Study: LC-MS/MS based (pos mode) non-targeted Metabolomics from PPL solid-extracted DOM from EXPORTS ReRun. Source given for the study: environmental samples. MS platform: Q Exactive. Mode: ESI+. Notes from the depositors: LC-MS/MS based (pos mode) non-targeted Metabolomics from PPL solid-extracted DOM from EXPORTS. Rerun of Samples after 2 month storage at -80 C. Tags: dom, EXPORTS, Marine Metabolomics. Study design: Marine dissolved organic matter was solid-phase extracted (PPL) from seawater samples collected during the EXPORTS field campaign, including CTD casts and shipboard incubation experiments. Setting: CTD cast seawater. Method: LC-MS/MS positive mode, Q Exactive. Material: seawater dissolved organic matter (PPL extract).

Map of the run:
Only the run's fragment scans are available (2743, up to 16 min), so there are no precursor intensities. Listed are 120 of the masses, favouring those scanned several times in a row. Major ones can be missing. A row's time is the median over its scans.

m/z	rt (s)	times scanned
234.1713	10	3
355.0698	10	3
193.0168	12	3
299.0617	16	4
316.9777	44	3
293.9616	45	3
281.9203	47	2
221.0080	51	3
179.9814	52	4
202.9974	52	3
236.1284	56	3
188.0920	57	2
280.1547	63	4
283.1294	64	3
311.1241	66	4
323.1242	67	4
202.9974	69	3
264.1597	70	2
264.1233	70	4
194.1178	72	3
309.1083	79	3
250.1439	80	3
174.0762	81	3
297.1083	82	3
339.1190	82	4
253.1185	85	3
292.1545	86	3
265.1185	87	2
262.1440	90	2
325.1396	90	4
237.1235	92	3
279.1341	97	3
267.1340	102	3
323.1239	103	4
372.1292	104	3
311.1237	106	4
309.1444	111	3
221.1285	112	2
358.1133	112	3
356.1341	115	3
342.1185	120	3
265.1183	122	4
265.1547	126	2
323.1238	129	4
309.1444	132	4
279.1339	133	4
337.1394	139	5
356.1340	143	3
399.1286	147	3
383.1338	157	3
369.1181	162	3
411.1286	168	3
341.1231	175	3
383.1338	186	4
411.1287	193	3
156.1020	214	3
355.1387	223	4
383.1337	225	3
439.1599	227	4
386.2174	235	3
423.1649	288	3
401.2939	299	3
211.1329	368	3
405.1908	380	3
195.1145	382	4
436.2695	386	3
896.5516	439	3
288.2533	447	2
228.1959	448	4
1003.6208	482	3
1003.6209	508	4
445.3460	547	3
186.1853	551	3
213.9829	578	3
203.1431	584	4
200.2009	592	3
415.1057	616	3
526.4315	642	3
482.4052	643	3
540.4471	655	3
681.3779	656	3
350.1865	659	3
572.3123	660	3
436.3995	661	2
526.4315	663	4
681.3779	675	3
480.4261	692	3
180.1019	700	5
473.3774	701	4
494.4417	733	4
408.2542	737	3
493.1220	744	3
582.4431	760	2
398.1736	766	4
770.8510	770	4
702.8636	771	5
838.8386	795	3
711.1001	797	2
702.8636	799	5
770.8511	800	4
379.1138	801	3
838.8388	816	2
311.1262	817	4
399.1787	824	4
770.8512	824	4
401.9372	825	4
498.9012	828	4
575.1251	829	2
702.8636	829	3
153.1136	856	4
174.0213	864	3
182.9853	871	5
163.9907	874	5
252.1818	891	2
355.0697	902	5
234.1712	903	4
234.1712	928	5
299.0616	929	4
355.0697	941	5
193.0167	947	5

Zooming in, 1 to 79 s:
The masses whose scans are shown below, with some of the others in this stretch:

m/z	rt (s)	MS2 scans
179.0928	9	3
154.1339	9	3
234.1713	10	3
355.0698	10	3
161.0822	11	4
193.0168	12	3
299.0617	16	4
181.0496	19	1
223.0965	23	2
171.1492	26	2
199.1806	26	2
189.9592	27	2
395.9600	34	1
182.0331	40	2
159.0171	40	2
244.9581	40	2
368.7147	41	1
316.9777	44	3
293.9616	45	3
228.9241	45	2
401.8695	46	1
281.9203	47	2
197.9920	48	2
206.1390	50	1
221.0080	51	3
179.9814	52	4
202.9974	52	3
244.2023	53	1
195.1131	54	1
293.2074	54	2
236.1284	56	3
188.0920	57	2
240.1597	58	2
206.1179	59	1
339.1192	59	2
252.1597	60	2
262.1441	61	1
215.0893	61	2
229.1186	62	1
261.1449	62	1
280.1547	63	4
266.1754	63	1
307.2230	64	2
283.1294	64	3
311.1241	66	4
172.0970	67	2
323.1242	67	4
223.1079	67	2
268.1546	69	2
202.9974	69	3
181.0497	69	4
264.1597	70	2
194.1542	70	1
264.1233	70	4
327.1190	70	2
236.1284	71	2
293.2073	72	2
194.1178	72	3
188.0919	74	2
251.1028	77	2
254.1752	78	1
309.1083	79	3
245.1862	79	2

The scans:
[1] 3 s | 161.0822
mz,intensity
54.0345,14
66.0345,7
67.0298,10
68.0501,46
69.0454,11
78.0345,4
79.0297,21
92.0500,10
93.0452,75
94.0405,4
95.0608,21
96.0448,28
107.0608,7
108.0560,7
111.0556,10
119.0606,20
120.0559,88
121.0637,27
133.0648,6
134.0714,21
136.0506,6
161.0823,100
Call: Ion formula C8H9N4+; adduct and structure open.
Fragment ions:
m/z 161.0823 precursor
m/z 134.0714 C7H8N3+
m/z 121.0637 C6H7N3+•
m/z 120.0559 C6H6N3+
m/z 119.0606 C7H7N2+
m/z 108.0560 C5H6N3+
m/z 107.0608 C6H7N2+
m/z 95.0608 C5H7N2+
m/z 94.0405 C4H4N3+
m/z 93.0452 C5H5N2+
m/z 92.0500 C6H6N+
m/z 79.0297 C4H3N2+
m/z 78.0345 C5H4N+
m/z 69.0454 C3H5N2+
m/z 68.0501 C4H6N+
m/z 67.0298 C3H3N2+
m/z 66.0345 C4H4N+
m/z 54.0345 C3H4N+

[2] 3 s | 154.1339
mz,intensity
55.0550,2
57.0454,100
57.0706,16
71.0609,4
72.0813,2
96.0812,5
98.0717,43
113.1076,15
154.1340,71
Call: Likely formula C8H15N3 ([M+H]+, ion C8H16N3+).
Fragment ions:
m/z 154.1340 precursor
m/z 113.1076 C6H13N2+
m/z 98.0717 C4H8N3+
m/z 96.0812 C6H10N+
m/z 71.0609 C3H7N2+
m/z 57.0706 C4H9+
m/z 57.0454 C2H5N2+

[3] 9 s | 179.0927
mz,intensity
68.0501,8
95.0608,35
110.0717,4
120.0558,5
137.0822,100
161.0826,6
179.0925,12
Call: Ion formula C8H11N4O+; adduct and structure open.
Fragment ions:
m/z 179.0925 precursor
m/z 161.0826 C8H9N4+
m/z 137.0822 C6H9N4+
m/z 120.0558 C6H6N3+
m/z 95.0608 C5H7N2+
m/z 68.0501 C4H6N+

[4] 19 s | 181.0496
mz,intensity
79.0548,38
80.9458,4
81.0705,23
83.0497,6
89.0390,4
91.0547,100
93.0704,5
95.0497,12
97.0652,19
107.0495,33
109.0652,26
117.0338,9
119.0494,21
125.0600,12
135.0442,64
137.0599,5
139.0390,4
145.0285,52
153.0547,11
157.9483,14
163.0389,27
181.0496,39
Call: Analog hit: Cantharidin | CC12C(=O)OC(=O)C1(C)C1CCC2O1 | [M+H]+ | delta -16.0313 | -CH4. Likely C9H8O4, observed as [M+H]+. The scaffold is a hypothesis.
Fragment ions:
m/z 181.0496 precursor
m/z 163.0389 C9H7O3+
m/z 153.0547 C8H9O3+
m/z 137.0599 C8H9O2+
m/z 135.0442 C8H7O2+
m/z 125.0600 C7H9O2+
m/z 117.0338 C8H5O+
m/z 109.0652 C7H9O+
m/z 107.0495 C7H7O+
m/z 95.0497 C6H7O+
m/z 93.0704 C7H9+
m/z 91.0547 C7H7+
m/z 89.0390 C7H5+
m/z 83.0497 C5H7O+
m/z 81.0705 C6H9+
m/z 79.0548 C6H7+

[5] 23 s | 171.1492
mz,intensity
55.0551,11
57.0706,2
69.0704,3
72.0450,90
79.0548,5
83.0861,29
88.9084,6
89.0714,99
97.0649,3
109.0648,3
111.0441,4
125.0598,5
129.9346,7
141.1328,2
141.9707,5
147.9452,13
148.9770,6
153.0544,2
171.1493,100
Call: Likely formula C9H18N2O ([M+H]+, ion C9H19N2O+).
Fragment ions:
m/z 171.1493 precursor
m/z 89.0714 C3H9N2O+
m/z 83.0861 C6H11+
m/z 79.0548 C6H7+
m/z 72.0450 C3H6NO+
m/z 55.0551 C4H7+
Possible structures for C9H18N2O [M+H]+ (probability):
3-Cyclohexyl-1,1-dimethylurea, CN(C)C(=O)NC1CCCCC1, p=43%
something else, p=57%

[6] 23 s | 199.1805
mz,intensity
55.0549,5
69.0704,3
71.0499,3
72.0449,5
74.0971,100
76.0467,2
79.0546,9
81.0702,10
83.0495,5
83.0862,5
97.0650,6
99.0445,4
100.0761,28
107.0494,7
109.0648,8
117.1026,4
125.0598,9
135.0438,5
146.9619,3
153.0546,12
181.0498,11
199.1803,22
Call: Likely formula C11H22N2O ([M+H]+, ion C11H23N2O+).
Fragment ions:
m/z 199.1803 precursor
m/z 117.1026 C5H13N2O+
m/z 109.0648 C7H9O+
m/z 107.0494 C7H7O+
m/z 100.0761 C5H10NO+
m/z 97.0650 C6H9O+
m/z 83.0862 C6H11+
m/z 83.0495 C5H7O+
m/z 81.0702 C6H9+
m/z 79.0546 C6H7+
m/z 74.0971 C4H12N+
m/z 72.0449 C3H6NO+
m/z 55.0549 C4H7+
Possible structures for C11H22N2O [M+H]+ (probability):
3-cyclohexyl-1,1-diethylurea, CCN(CC)C(=O)NC1CCCCC1, p=29%
something else, p=71%

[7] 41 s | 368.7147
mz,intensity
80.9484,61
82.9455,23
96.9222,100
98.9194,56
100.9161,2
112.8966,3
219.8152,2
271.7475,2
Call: Reads as inorganic or metal-containing ion.

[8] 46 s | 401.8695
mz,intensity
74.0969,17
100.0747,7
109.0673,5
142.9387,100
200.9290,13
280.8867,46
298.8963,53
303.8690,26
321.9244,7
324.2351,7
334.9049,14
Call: Reads as inorganic or metal-containing ion.

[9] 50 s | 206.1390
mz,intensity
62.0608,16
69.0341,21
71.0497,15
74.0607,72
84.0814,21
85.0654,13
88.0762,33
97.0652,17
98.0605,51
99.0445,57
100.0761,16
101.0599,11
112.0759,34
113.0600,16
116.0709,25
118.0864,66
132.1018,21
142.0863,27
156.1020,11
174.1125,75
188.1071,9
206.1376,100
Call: Ion formula C9H20NO4+; adduct and structure open.
Fragment ions:
m/z 206.1376 precursor
m/z 174.1125 C8H16NO3+
m/z 156.1020 C8H14NO2+
m/z 142.0863 C7H12NO2+
m/z 132.1018 C6H14NO2+
m/z 118.0864 C5H12NO2+
m/z 116.0709 C5H10NO2+
m/z 113.0600 C6H9O2+
m/z 112.0759 C6H10NO+
m/z 101.0599 C5H9O2+
m/z 100.0761 C5H10NO+
m/z 99.0445 C5H7O2+
m/z 98.0605 C5H8NO+
m/z 97.0652 C6H9O+
m/z 88.0762 C4H10NO+
m/z 85.0654 C5H9O+
m/z 84.0814 C5H10N+
m/z 74.0607 C3H8NO+
m/z 71.0497 C4H7O+
m/z 69.0341 C4H5O+
m/z 62.0608 C2H8NO+

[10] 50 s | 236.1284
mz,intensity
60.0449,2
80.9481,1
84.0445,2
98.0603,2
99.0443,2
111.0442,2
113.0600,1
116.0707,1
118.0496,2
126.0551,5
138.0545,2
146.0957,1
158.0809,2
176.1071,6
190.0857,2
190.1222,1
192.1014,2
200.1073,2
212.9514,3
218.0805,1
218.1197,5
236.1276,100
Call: Ion formula C13H18NO3+; adduct and structure open.
Fragment ions:
m/z 236.1276 precursor
m/z 200.1073 C13H14NO+
m/z 192.1014 C11H14NO2+
m/z 190.1222 C12H16NO+
m/z 176.1071 C11H14NO+
m/z 158.0809 C7H12NO3+
m/z 138.0545 C7H8NO2+
m/z 126.0551 C6H8NO2+
m/z 118.0496 C4H8NO3+
m/z 116.0707 C5H10NO2+
m/z 113.0600 C6H9O2+
m/z 111.0442 C6H7O2+
m/z 99.0443 C5H7O2+
m/z 98.0603 C5H8NO+
m/z 84.0445 C4H6NO+
m/z 60.0449 C2H6NO+

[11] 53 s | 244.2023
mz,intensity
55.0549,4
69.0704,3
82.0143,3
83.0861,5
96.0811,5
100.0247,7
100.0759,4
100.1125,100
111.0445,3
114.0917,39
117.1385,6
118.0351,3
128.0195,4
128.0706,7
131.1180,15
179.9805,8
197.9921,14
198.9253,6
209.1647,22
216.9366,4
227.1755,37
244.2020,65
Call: Likely formula C12H25N3O2 ([M+H]+, ion C12H26N3O2+).
Fragment ions:
m/z 244.2020 precursor
m/z 227.1755 C12H23N2O2+
m/z 209.1647 C12H21N2O+
m/z 131.1180 C6H15N2O+
m/z 128.0706 C6H10NO2+
m/z 117.1385 C6H17N2+
m/z 114.0917 C6H12NO+
m/z 100.1125 C6H14N+
m/z 100.0759 C5H10NO+
m/z 96.0811 C6H10N+
m/z 83.0861 C6H11+
Possible structures for C12H25N3O2 [M+H]+ (probability):
N'-(6-aminohexyl)hexanediamide, NCCCCCCNC(=O)CCCCC(N)=O, p=52%
something else, p=48%

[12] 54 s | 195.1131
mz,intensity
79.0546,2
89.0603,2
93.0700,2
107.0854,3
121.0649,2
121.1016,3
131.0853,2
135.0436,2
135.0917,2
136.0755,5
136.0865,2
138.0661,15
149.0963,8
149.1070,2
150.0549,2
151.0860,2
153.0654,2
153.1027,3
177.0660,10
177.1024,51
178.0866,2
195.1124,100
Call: Ion formula C10H15N2O2+; adduct and structure open.
Fragment ions:
m/z 195.1124 precursor
m/z 177.1024 C10H13N2O+
m/z 153.1027 C8H13N2O+
m/z 153.0654 C7H9N2O2+
m/z 136.0755 C8H10NO+
m/z 135.0436 C8H7O2+
m/z 121.1016 C9H13+
m/z 107.0854 C8H11+
m/z 93.0700 C7H9+

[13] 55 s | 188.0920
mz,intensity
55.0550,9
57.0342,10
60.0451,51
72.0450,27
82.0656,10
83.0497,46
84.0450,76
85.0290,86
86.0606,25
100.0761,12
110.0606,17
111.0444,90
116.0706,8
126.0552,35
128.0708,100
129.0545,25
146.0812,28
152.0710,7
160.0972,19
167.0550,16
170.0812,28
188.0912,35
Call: Ion formula C8H14NO4+; adduct and structure open. Class: Organooxygen compounds.
Fragment ions:
m/z 188.0912 precursor
m/z 170.0812 C8H12NO3+
m/z 160.0972 C7H14NO3+
m/z 152.0710 C8H10NO2+
m/z 146.0812 C6H12NO3+
m/z 129.0545 C6H9O3+
m/z 128.0708 C6H10NO2+
m/z 126.0552 C6H8NO2+
m/z 116.0706 C5H10NO2+
m/z 111.0444 C6H7O2+
m/z 110.0606 C6H8NO+
m/z 100.0761 C5H10NO+
m/z 86.0606 C4H8NO+
m/z 85.0290 C4H5O2+
m/z 84.0450 C4H6NO+
m/z 83.0497 C5H7O+
m/z 82.0656 C5H8N+
m/z 72.0450 C3H6NO+
m/z 60.0451 C2H6NO+
m/z 57.0342 C3H5O+
m/z 55.0550 C4H7+

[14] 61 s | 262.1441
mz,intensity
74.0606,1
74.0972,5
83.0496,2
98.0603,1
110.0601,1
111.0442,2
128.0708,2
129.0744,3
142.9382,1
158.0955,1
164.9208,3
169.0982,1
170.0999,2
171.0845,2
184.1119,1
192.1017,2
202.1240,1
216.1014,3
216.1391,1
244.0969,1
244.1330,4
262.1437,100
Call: Ion formula C15H20NO3+; adduct and structure open.
Fragment ions:
m/z 262.1437 precursor
m/z 244.1330 C15H18NO2+
m/z 216.1391 C14H18NO+
m/z 202.1240 C13H16NO+
m/z 192.1017 C11H14NO2+
m/z 184.1119 C13H14N+
m/z 128.0708 C6H10NO2+
m/z 111.0442 C6H7O2+
m/z 110.0601 C6H8NO+
m/z 98.0603 C5H8NO+
m/z 83.0496 C5H7O+
m/z 74.0972 C4H12N+
m/z 74.0606 C3H8NO+

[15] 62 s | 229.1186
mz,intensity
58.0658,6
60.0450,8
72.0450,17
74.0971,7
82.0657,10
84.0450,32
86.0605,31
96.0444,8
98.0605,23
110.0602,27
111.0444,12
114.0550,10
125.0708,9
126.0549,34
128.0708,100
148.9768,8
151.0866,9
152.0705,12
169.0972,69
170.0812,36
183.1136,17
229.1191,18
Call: Ion formula C10H17N2O4+; adduct and structure open.
Fragment ions:
m/z 229.1191 precursor
m/z 183.1136 C9H15N2O2+
m/z 170.0812 C8H12NO3+
m/z 169.0972 C8H13N2O2+
m/z 152.0705 C8H10NO2+
m/z 151.0866 C8H11N2O+
m/z 128.0708 C6H10NO2+
m/z 126.0549 C6H8NO2+
m/z 125.0708 C6H9N2O+
m/z 114.0550 C5H8NO2+
m/z 111.0444 C6H7O2+
m/z 110.0602 C6H8NO+
m/z 98.0605 C5H8NO+
m/z 96.0444 C5H6NO+
m/z 86.0605 C4H8NO+
m/z 84.0450 C4H6NO+
m/z 82.0657 C5H8N+
m/z 74.0971 C4H12N+
m/z 72.0450 C3H6NO+
m/z 60.0450 C2H6NO+
m/z 58.0658 C3H8N+
Possible structures for C10H18N2O5 [M+H-H2O]+ (probability):
CC(=O)NC1C(O)OC(C)C(O)C1NC(C)=O, p=7%
2,4-diacetamido-2,4,6-trideoxy-altrose, CC(=O)NC1C(C)OC(O)C(NC(C)=O)C1O, p=5%
something else, p=88%

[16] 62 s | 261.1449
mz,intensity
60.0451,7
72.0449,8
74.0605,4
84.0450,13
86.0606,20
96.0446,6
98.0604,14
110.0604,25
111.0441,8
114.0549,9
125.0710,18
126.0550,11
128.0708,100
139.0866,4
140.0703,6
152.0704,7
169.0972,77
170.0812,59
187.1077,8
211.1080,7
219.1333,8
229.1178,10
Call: Likely formula C11H20N2O5 ([M+H]+, ion C11H21N2O5+).
Fragment ions:
m/z 211.1080 C10H15N2O3+
m/z 187.1077 C8H15N2O3+
m/z 170.0812 C8H12NO3+
m/z 169.0972 C8H13N2O2+
m/z 152.0704 C8H10NO2+
m/z 140.0703 C7H10NO2+
m/z 139.0866 C7H11N2O+
m/z 128.0708 C6H10NO2+
m/z 126.0550 C6H8NO2+
m/z 125.0710 C6H9N2O+
m/z 114.0549 C5H8NO2+
m/z 111.0441 C6H7O2+
m/z 110.0604 C6H8NO+
m/z 98.0604 C5H8NO+
m/z 96.0446 C5H6NO+
m/z 86.0606 C4H8NO+
m/z 84.0450 C4H6NO+
m/z 74.0605 C3H8NO+
m/z 72.0449 C3H6NO+
m/z 60.0451 C2H6NO+

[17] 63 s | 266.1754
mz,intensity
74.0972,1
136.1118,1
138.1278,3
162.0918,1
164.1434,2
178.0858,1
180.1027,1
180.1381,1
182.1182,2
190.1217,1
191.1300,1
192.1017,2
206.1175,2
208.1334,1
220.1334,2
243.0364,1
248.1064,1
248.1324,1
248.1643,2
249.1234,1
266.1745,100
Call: Ion formula C15H24NO3+; adduct and structure open.
Fragment ions:
m/z 266.1745 precursor
m/z 248.1643 C15H22NO2+
m/z 220.1334 C13H18NO2+
m/z 208.1334 C12H18NO2+
m/z 206.1175 C12H16NO2+
m/z 192.1017 C11H14NO2+
m/z 191.1300 C12H17NO+•
m/z 182.1182 C10H16NO2+
m/z 180.1381 C11H18NO+
m/z 180.1027 C10H14NO2+
m/z 178.0858 C10H12NO2+
m/z 164.1434 C11H18N+
m/z 162.0918 C10H12NO+
m/z 138.1278 C9H16N+
m/z 136.1118 C9H14N+
m/z 74.0972 C4H12N+

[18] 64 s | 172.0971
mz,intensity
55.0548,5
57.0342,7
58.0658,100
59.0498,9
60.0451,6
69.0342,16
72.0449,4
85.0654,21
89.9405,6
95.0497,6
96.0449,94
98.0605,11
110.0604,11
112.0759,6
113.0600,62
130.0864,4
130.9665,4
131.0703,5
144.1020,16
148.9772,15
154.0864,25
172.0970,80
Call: Ion formula C8H14NO3+; adduct and structure open.
Fragment ions:
m/z 172.0970 precursor
m/z 154.0864 C8H12NO2+
m/z 144.1020 C7H14NO2+
m/z 131.0703 C6H11O3+
m/z 113.0600 C6H9O2+
m/z 112.0759 C6H10NO+
m/z 110.0604 C6H8NO+
m/z 98.0605 C5H8NO+
m/z 96.0449 C5H6NO+
m/z 95.0497 C6H7O+
m/z 85.0654 C5H9O+
m/z 69.0342 C4H5O+
m/z 60.0451 C2H6NO+
m/z 59.0498 C3H7O+
m/z 58.0658 C3H8N+
m/z 57.0342 C3H5O+
m/z 55.0548 C4H7+

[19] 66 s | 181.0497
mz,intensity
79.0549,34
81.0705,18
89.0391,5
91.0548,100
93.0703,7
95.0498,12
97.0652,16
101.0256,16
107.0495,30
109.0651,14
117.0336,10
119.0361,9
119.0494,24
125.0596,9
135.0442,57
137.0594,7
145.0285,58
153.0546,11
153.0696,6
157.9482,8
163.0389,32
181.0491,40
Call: Ion formula C9H9O4+; adduct and structure open.
Fragment ions:
m/z 181.0491 precursor
m/z 163.0389 C9H7O3+
m/z 153.0546 C8H9O3+
m/z 145.0285 C9H5O2+
m/z 137.0594 C8H9O2+
m/z 135.0442 C8H7O2+
m/z 125.0596 C7H9O2+
m/z 119.0494 C8H7O+
m/z 117.0336 C8H5O+
m/z 109.0651 C7H9O+
m/z 107.0495 C7H7O+
m/z 97.0652 C6H9O+
m/z 95.0498 C6H7O+
m/z 93.0703 C7H9+
m/z 91.0548 C7H7+
m/z 89.0391 C7H5+
m/z 81.0705 C6H9+
m/z 79.0549 C6H7+

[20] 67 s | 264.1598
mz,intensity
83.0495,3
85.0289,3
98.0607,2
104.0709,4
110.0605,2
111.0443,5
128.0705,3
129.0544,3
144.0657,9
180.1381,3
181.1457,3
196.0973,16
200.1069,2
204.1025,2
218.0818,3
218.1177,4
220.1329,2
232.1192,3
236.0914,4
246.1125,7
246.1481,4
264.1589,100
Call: Ion formula C15H22NO3+; adduct and structure open.
Fragment ions:
m/z 264.1589 precursor
m/z 220.1329 C13H18NO2+
m/z 218.1177 C13H16NO2+
m/z 204.1025 C12H14NO2+
m/z 200.1069 C13H14NO+
m/z 196.0973 C10H14NO3+
m/z 180.1381 C11H18NO+
m/z 144.0657 C6H10NO3+
m/z 129.0544 C6H9O3+
m/z 128.0705 C6H10NO2+
m/z 111.0443 C6H7O2+
m/z 110.0605 C6H8NO+
m/z 104.0709 C4H10NO2+
m/z 98.0607 C5H8NO+
m/z 85.0289 C4H5O2+
m/z 83.0495 C5H7O+

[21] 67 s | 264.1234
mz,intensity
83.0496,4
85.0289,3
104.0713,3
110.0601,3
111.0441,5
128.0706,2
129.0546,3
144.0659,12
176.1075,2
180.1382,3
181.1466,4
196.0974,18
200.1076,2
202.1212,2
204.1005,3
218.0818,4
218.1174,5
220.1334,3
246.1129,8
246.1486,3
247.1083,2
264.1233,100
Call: Ion formula C14H18NO4+; adduct and structure open.
Fragment ions:
m/z 264.1233 precursor
m/z 246.1129 C14H16NO3+
m/z 220.1334 C13H18NO2+
m/z 218.1174 C13H16NO2+
m/z 218.0818 C12H12NO3+
m/z 200.1076 C13H14NO+
m/z 196.0974 C10H14NO3+
m/z 180.1382 C11H18NO+
m/z 176.1075 C11H14NO+
m/z 144.0659 C6H10NO3+
m/z 129.0546 C6H9O3+
m/z 128.0706 C6H10NO2+
m/z 111.0441 C6H7O2+
m/z 110.0601 C6H8NO+
m/z 104.0713 C4H10NO2+
m/z 85.0289 C4H5O2+
m/z 83.0496 C5H7O+

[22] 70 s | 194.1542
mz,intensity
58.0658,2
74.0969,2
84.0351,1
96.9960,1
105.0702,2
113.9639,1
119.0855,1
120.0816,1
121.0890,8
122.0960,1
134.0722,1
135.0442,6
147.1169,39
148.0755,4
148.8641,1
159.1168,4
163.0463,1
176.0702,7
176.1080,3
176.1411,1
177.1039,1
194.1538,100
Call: Ion formula C12H20NO+; adduct and structure open.
Fragment ions:
m/z 194.1538 precursor
m/z 159.1168 C12H15+
m/z 147.1169 C11H15+
m/z 121.0890 C8H11N+•
m/z 105.0702 C8H9+
m/z 58.0658 C3H8N+

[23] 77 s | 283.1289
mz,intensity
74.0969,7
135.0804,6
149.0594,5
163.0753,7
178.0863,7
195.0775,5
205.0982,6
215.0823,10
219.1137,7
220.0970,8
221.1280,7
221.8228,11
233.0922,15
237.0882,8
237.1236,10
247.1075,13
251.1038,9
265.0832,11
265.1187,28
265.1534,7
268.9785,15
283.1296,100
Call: Ion formula C13H19N2O5+; adduct and structure open.
Fragment ions:
m/z 283.1296 precursor
m/z 265.1187 C13H17N2O4+
m/z 251.1038 C12H15N2O4+
m/z 247.1075 C13H15N2O3+
m/z 237.1236 C12H17N2O3+
m/z 237.0882 C11H13N2O4+
m/z 233.0922 C12H13N2O3+
m/z 220.0970 C12H14NO3+
m/z 219.1137 C12H15N2O2+
m/z 215.0823 C12H11N2O2+
m/z 205.0982 C11H13N2O2+
m/z 195.0775 C9H11N2O3+
m/z 178.0863 C10H12NO2+
m/z 163.0753 C10H11O2+
m/z 149.0594 C9H9O2+
m/z 135.0804 C9H11O+
m/z 74.0969 C4H12N+

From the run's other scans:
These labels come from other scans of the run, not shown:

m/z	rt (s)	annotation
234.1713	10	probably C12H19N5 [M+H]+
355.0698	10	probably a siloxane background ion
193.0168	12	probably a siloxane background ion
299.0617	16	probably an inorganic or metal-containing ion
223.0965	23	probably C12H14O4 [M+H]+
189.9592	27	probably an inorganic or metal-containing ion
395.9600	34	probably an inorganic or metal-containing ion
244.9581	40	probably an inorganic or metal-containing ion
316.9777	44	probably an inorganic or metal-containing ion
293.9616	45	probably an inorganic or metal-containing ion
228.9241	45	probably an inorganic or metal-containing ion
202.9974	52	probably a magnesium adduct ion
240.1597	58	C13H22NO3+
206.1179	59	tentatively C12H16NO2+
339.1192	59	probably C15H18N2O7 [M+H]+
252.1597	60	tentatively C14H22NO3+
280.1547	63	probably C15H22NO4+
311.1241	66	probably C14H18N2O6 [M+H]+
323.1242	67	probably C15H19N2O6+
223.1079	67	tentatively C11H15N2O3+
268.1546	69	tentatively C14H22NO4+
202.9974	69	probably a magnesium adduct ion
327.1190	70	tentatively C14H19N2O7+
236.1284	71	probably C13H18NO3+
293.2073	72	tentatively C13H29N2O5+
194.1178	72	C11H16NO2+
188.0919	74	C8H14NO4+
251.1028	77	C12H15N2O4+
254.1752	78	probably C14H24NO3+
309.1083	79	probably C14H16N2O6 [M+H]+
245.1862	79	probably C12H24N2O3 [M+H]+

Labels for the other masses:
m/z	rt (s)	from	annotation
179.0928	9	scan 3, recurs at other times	C8H11N4O+ (perhaps background, or a peak's tail)
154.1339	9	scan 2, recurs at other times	probably C8H15N3 [M+H]+ (perhaps background, or a peak's tail)
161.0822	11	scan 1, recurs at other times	C8H9N4+ (perhaps background, or a peak's tail)
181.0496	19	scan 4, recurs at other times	probably C9H8O4 [M+H]+ (perhaps background, or a peak's tail)
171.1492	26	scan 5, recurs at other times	probably C9H18N2O [M+H]+ (perhaps background, or a peak's tail)
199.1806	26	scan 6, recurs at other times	probably C11H22N2O [M+H]+ (perhaps background, or a peak's tail)
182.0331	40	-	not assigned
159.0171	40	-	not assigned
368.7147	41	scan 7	probably an inorganic or metal-containing ion
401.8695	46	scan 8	probably an inorganic or metal-containing ion
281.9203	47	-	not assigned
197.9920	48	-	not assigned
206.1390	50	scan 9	C9H20NO4+
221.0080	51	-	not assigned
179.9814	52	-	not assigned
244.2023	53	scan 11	probably C12H25N3O2 [M+H]+
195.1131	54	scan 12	C10H15N2O2+
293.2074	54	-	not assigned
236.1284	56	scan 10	C13H18NO3+
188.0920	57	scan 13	C8H14NO4+
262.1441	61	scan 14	C15H20NO3+
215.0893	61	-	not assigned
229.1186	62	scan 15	C10H17N2O4+
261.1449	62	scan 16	probably C11H20N2O5 [M+H]+
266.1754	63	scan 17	C15H24NO3+
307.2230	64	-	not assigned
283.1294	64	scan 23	C13H19N2O5+
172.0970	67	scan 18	C8H14NO3+
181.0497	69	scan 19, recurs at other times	C9H9O4+ (perhaps background, or a peak's tail)
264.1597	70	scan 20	C15H22NO3+
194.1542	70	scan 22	C12H20NO+
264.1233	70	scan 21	C14H18NO4+